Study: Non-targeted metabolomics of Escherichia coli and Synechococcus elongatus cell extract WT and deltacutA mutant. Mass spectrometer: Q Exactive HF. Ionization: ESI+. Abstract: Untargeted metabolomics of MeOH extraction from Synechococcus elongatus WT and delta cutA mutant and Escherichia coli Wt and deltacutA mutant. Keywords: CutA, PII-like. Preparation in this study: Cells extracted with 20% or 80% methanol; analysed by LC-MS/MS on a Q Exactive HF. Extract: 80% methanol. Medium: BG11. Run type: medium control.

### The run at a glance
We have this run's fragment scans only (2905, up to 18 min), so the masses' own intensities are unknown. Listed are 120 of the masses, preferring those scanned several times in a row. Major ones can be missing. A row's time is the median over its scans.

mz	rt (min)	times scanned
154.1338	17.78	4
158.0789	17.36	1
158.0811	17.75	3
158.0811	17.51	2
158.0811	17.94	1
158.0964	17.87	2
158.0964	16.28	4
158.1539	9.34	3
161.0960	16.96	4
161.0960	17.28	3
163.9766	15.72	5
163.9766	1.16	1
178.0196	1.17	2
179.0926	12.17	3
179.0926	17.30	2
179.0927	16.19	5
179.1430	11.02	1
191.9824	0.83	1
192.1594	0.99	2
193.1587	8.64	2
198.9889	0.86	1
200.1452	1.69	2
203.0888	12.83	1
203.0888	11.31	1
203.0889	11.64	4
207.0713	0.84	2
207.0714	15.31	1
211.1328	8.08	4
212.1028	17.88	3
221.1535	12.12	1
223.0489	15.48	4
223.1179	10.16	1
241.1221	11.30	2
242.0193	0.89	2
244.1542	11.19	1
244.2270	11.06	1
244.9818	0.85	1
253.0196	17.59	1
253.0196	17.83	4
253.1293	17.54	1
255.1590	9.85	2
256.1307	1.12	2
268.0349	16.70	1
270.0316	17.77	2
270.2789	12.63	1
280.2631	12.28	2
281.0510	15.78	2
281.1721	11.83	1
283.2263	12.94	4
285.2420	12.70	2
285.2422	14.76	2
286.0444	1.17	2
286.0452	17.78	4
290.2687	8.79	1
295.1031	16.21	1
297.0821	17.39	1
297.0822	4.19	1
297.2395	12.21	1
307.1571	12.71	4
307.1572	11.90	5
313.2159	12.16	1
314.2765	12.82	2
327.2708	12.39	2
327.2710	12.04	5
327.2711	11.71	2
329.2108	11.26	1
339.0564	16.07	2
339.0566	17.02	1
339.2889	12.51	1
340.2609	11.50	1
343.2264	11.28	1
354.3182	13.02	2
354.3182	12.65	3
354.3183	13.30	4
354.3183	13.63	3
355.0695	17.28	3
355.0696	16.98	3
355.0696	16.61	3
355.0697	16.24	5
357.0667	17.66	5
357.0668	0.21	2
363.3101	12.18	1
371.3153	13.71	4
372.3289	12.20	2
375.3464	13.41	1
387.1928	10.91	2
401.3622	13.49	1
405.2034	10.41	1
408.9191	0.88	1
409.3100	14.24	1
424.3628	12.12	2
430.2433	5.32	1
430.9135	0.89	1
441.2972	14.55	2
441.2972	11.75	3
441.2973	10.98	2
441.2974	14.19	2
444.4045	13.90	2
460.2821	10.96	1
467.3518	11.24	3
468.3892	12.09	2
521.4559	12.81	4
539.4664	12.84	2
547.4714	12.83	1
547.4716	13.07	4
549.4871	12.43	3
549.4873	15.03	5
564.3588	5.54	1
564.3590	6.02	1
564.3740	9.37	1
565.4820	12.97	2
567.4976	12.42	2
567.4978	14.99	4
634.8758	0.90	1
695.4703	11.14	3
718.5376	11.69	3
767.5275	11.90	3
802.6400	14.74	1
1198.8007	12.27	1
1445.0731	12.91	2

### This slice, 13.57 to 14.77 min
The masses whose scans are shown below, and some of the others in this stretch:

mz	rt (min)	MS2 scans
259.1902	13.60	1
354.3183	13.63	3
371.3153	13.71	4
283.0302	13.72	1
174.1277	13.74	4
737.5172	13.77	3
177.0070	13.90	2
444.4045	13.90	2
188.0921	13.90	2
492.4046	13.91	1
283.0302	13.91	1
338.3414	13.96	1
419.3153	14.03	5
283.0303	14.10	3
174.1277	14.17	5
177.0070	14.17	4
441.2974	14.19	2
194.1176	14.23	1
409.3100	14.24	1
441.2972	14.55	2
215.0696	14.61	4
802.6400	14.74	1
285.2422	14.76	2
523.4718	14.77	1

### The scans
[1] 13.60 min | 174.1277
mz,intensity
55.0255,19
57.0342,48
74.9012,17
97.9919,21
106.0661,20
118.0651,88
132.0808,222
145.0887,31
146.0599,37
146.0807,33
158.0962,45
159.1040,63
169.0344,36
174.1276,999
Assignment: [M+H]+ of C12H15N; probably 2,2,4-Trimethyl-1,2-dihydroquinoline, CC1=CC(C)(C)Nc2ccccc21 or a near isomer. (p = 0.74).
Peak assignments:
106.0661 C7H8N+ (C5H8 lost)
118.0651 C8H8N+ (C4H8 lost)
132.0808 C9H10N+ (C3H6 lost)
145.0887 C10H11N+•
158.0962 C11H12N+ (CH4 lost)
159.1040 C11H13N+•
174.1276 precursor
Possible structures for C12H15N [M+H]+ (probability):
2,2,4-Trimethyl-1,2-dihydroquinoline, CC1=CC(C)(C)Nc2ccccc21: 0.38
not listed: 0.62

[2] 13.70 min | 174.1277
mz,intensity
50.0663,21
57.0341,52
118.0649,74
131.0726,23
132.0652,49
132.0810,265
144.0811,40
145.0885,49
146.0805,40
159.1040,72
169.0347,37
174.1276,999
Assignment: Likely 2,2,4-Trimethyl-1,2-dihydroquinoline, CC1=CC(C)(C)Nc2ccccc21 (C12H15N, [M+H]+). (p = 0.82).
Peak assignments:
118.0649 C8H8N+ (C4H8 lost)
132.0810 C9H10N+ (C3H6 lost)
144.0811 C10H10N+ (C2H6 lost)
145.0885 C10H11N+•
159.1040 C11H13N+•
174.1276 precursor
Possible structures for C12H15N [M+H]+ (probability):
2,2,4-Trimethyl-1,2-dihydroquinoline, CC1=CC(C)(C)Nc2ccccc21: 0.82
not listed: 0.18

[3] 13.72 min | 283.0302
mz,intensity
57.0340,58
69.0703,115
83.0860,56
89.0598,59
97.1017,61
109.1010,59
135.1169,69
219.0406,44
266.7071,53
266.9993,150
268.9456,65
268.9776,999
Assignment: Likely inorganic or metal-containing ion. A better scan would help confirm this. (p = 0.78)

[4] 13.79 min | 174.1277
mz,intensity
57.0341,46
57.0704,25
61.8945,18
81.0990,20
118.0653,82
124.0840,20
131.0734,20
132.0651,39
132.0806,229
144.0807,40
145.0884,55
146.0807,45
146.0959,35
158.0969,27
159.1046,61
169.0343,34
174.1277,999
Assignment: Likely 2,2,4-Trimethyl-1,2-dihydroquinoline, CC1=CC(C)(C)Nc2ccccc21 (C12H15N, [M+H]+). (p = 0.80).
Peak assignments:
57.0704 C4H9+
118.0653 C8H8N+ (C4H8 lost)
132.0806 C9H10N+ (C3H6 lost)
144.0807 C10H10N+ (C2H6 lost)
145.0884 C10H11N+•
146.0959 C10H12N+ (C2H4 lost)
158.0969 C11H12N+ (CH4 lost)
159.1046 C11H13N+•
174.1277 precursor
Possible structures for C12H15N [M+H]+ (probability):
2,2,4-Trimethyl-1,2-dihydroquinoline, CC1=CC(C)(C)Nc2ccccc21: 0.80
not listed: 0.20

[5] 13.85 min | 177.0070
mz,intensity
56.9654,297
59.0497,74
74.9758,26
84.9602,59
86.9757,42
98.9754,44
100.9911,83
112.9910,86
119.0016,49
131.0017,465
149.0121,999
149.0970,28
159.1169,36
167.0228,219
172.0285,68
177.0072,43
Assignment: Reads as calcium adduct ion (CaC4H9O5+). (p = 0.97)

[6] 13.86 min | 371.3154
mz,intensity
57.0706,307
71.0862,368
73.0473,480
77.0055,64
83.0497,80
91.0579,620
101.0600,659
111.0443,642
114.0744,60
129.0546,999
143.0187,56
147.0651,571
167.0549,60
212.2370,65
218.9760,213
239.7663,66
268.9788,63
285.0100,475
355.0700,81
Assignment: Tentatively Di(2-ethylhexyl) adipate, CCCCC(CC)COC(=O)CCCCC(=O)OCC(CC)CCCC (C22H42O4, [M+H]+). (p = 0.60). Likely class: Fatty Acyls.
Peak assignments:
57.0706 C4H9+
71.0862 C5H11+
83.0497 C5H7O+
101.0600 C5H9O2+
111.0443 C6H7O2+
129.0546 C6H9O3+
147.0651 C6H11O4+
Possible structures for C22H42O4 [M+H]+ (probability):
Di(2-ethylhexyl) adipate, CCCCC(CC)COC(=O)CCCCC(=O)OCC(CC)CCCC: 0.60
Dioctyl adipate, CCCCCCCCOC(=O)CCCCC(=O)OCCCCCCCC: 0.13
not listed: 0.27

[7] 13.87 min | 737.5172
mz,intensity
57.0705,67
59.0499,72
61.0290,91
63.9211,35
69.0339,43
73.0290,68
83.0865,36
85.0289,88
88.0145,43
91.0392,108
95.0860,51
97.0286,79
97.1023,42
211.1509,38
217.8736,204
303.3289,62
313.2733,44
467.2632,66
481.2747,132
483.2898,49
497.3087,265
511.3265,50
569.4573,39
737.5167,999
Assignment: By mass alone: 97.0286 C5H5O2+, 95.0860 C7H11+, 91.0392 C3H7O3+, 85.0289 C4H5O2+, 73.0290 C3H5O2+, 69.0339 C4H5O+, 61.0290 C2H5O2+, 57.0705 C4H9+.

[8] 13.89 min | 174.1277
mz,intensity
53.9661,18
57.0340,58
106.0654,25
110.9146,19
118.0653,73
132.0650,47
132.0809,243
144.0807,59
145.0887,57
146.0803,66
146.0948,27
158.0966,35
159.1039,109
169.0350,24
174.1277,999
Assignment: Likely 2,2,4-Trimethyl-1,2-dihydroquinoline, CC1=CC(C)(C)Nc2ccccc21 (C12H15N, [M+H]+). (p = 0.81).
Peak assignments:
106.0654 C7H8N+ (C5H8 lost)
118.0653 C8H8N+ (C4H8 lost)
132.0809 C9H10N+ (C3H6 lost)
144.0807 C10H10N+ (C2H6 lost)
145.0887 C10H11N+•
158.0966 C11H12N+ (CH4 lost)
159.1039 C11H13N+•
174.1277 precursor
Possible structures for C12H15N [M+H]+ (probability):
2,2,4-Trimethyl-1,2-dihydroquinoline, CC1=CC(C)(C)Nc2ccccc21: 0.81
not listed: 0.19

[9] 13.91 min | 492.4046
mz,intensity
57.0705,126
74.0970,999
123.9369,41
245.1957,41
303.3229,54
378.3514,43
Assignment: Formula candidates: C30H54NO4+ 0.78. If right, neutral C30H53NO4, [M+H]+. Assuming C30H54NO4+: fragments: 74.0970 C4H12N+, 57.0705 C4H9+.

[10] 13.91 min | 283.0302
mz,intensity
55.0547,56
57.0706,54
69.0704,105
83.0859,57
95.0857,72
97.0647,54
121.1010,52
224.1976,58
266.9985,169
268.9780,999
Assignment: Likely inorganic or metal-containing ion. A better scan would help confirm this. (p = 0.78)

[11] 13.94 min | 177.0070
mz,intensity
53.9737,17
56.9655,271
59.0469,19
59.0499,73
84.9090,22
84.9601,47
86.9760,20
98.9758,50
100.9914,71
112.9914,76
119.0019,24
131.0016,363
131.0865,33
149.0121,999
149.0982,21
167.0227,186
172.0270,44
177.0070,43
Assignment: Reads as calcium adduct ion (CaC4H9O5+). (p = 0.97)

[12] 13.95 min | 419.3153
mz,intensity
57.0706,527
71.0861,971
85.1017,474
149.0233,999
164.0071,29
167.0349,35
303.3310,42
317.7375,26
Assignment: By mass alone: 149.0233 C8H5O3+, 85.1017 C6H13+, 71.0861 C5H11+.

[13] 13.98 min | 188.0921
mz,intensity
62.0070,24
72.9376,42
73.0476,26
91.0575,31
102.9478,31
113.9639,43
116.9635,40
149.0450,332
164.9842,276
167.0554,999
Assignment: Likely siloxane background ion. (p = 0.95)

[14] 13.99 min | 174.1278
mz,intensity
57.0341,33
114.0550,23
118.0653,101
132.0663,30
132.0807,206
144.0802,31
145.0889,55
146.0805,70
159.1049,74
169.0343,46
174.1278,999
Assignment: Likely 2,2,4-Trimethyl-1,2-dihydroquinoline, CC1=CC(C)(C)Nc2ccccc21 (C12H15N, [M+H]+). (p = 0.82).
Peak assignments:
118.0653 C8H8N+ (C4H8 lost)
132.0807 C9H10N+ (C3H6 lost)
145.0889 C10H11N+•
159.1049 C11H13N+•
174.1278 precursor
Possible structures for C12H15N [M+H]+ (probability):
2,2,4-Trimethyl-1,2-dihydroquinoline, CC1=CC(C)(C)Nc2ccccc21: 0.82
not listed: 0.18

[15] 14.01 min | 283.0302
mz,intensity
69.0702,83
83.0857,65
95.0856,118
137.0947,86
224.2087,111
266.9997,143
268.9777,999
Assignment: Likely inorganic or metal-containing ion. A better scan would help confirm this. (p = 0.78)

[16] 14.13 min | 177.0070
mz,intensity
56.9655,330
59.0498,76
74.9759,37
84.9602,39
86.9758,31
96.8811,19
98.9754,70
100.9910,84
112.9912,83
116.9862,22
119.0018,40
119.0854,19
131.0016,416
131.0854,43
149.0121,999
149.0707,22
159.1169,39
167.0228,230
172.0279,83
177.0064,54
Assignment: Reads as calcium adduct ion (CaC4H9O5+). (p = 0.97)

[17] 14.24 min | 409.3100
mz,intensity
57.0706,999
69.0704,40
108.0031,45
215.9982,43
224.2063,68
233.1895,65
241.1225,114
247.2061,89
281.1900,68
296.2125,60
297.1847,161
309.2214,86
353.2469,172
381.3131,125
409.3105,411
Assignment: Ion C28H41O2+, likely [M+H]+ of C28H40O2; structure open. (p = 0.80).
Peak assignments:
57.0706 C4H9+
69.0704 C5H9+
241.1225 C16H17O2+
247.2061 C17H27O+
281.1900 C20H25O+
309.2214 C22H29O+
409.3105 precursor
Possible structures for C28H40O2 [M+H]+ (probability):
CC(C)(C)C1=CC(=C2C=C(C(C)(C)C)C(=O)C(C(C)(C)C)=C2)C=C(C(C)(C)C)C1=O: 0.48
CC(C)(C)C1=CC(=C2C=C(C(C)(C)C)C=C(C(C)(C)C)C2=O)C(=O)C(C(C)(C)C)=C1: 0.08
CC(C)(C)C1=CC(=O)C=C(C(C)(C)C)C1=C1C(C(C)(C)C)=CC(=O)C=C1C(C)(C)C: 0.05
CC(C)(C)C1=CC(=C2C=C(C(C)(C)C)C(=O)C(C(C)(C)C)=C2)C(=O)C(C(C)(C)C)=C1: 0.05
CC(C)CC1=CC(=C2C=C(C(C)(C)C)C(=O)C(C(C)(C)C)=C2)C=C(CC(C)C)C1=O: 0.04
not listed: 0.30

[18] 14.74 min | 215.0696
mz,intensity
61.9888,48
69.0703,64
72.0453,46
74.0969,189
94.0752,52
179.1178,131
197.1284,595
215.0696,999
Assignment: By mass alone: 74.0969 C4H12N+, 69.0703 C5H9+.

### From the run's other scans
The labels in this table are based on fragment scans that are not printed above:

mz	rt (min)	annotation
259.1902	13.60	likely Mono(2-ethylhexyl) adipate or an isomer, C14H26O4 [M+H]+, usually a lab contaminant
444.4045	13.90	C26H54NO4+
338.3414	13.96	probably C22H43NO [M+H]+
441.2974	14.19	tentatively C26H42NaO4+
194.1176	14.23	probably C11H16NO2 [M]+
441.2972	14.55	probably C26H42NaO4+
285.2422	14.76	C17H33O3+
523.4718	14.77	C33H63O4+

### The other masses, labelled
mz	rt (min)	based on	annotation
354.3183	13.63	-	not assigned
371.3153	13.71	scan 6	tentatively Di(2-ethylhexyl) adipate, C22H42O4 [M+H]+, usually a lab contaminant
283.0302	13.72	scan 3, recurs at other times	probably an inorganic or metal-containing ion (perhaps background, or a peak's tail)
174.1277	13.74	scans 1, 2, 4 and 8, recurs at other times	likely 2,2,4-Trimethyl-1,2-dihydroquinoline or an isomer, C12H15N [M+H]+, usually a lab contaminant (perhaps background, or a peak's tail)
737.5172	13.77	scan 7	not assigned
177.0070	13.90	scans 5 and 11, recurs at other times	probably a calcium adduct ion (perhaps background, or a peak's tail)
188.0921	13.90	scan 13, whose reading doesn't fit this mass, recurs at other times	not assigned (perhaps background, or a peak's tail)
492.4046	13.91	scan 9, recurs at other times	not assigned (perhaps background, or a peak's tail)
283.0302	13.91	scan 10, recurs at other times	probably an inorganic or metal-containing ion (perhaps background, or a peak's tail)
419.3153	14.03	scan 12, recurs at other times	not assigned (perhaps background, or a peak's tail)
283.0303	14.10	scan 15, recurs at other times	probably an inorganic or metal-containing ion (perhaps background, or a peak's tail)
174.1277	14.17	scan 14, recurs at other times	likely 2,2,4-Trimethyl-1,2-dihydroquinoline, C12H15N [M+H]+, usually a lab contaminant (perhaps background, or a peak's tail)
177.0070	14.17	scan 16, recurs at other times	probably a calcium adduct ion (perhaps background, or a peak's tail)
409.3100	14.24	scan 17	probably C28H40O2 [M+H]+
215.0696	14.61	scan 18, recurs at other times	not assigned (perhaps background, or a peak's tail)
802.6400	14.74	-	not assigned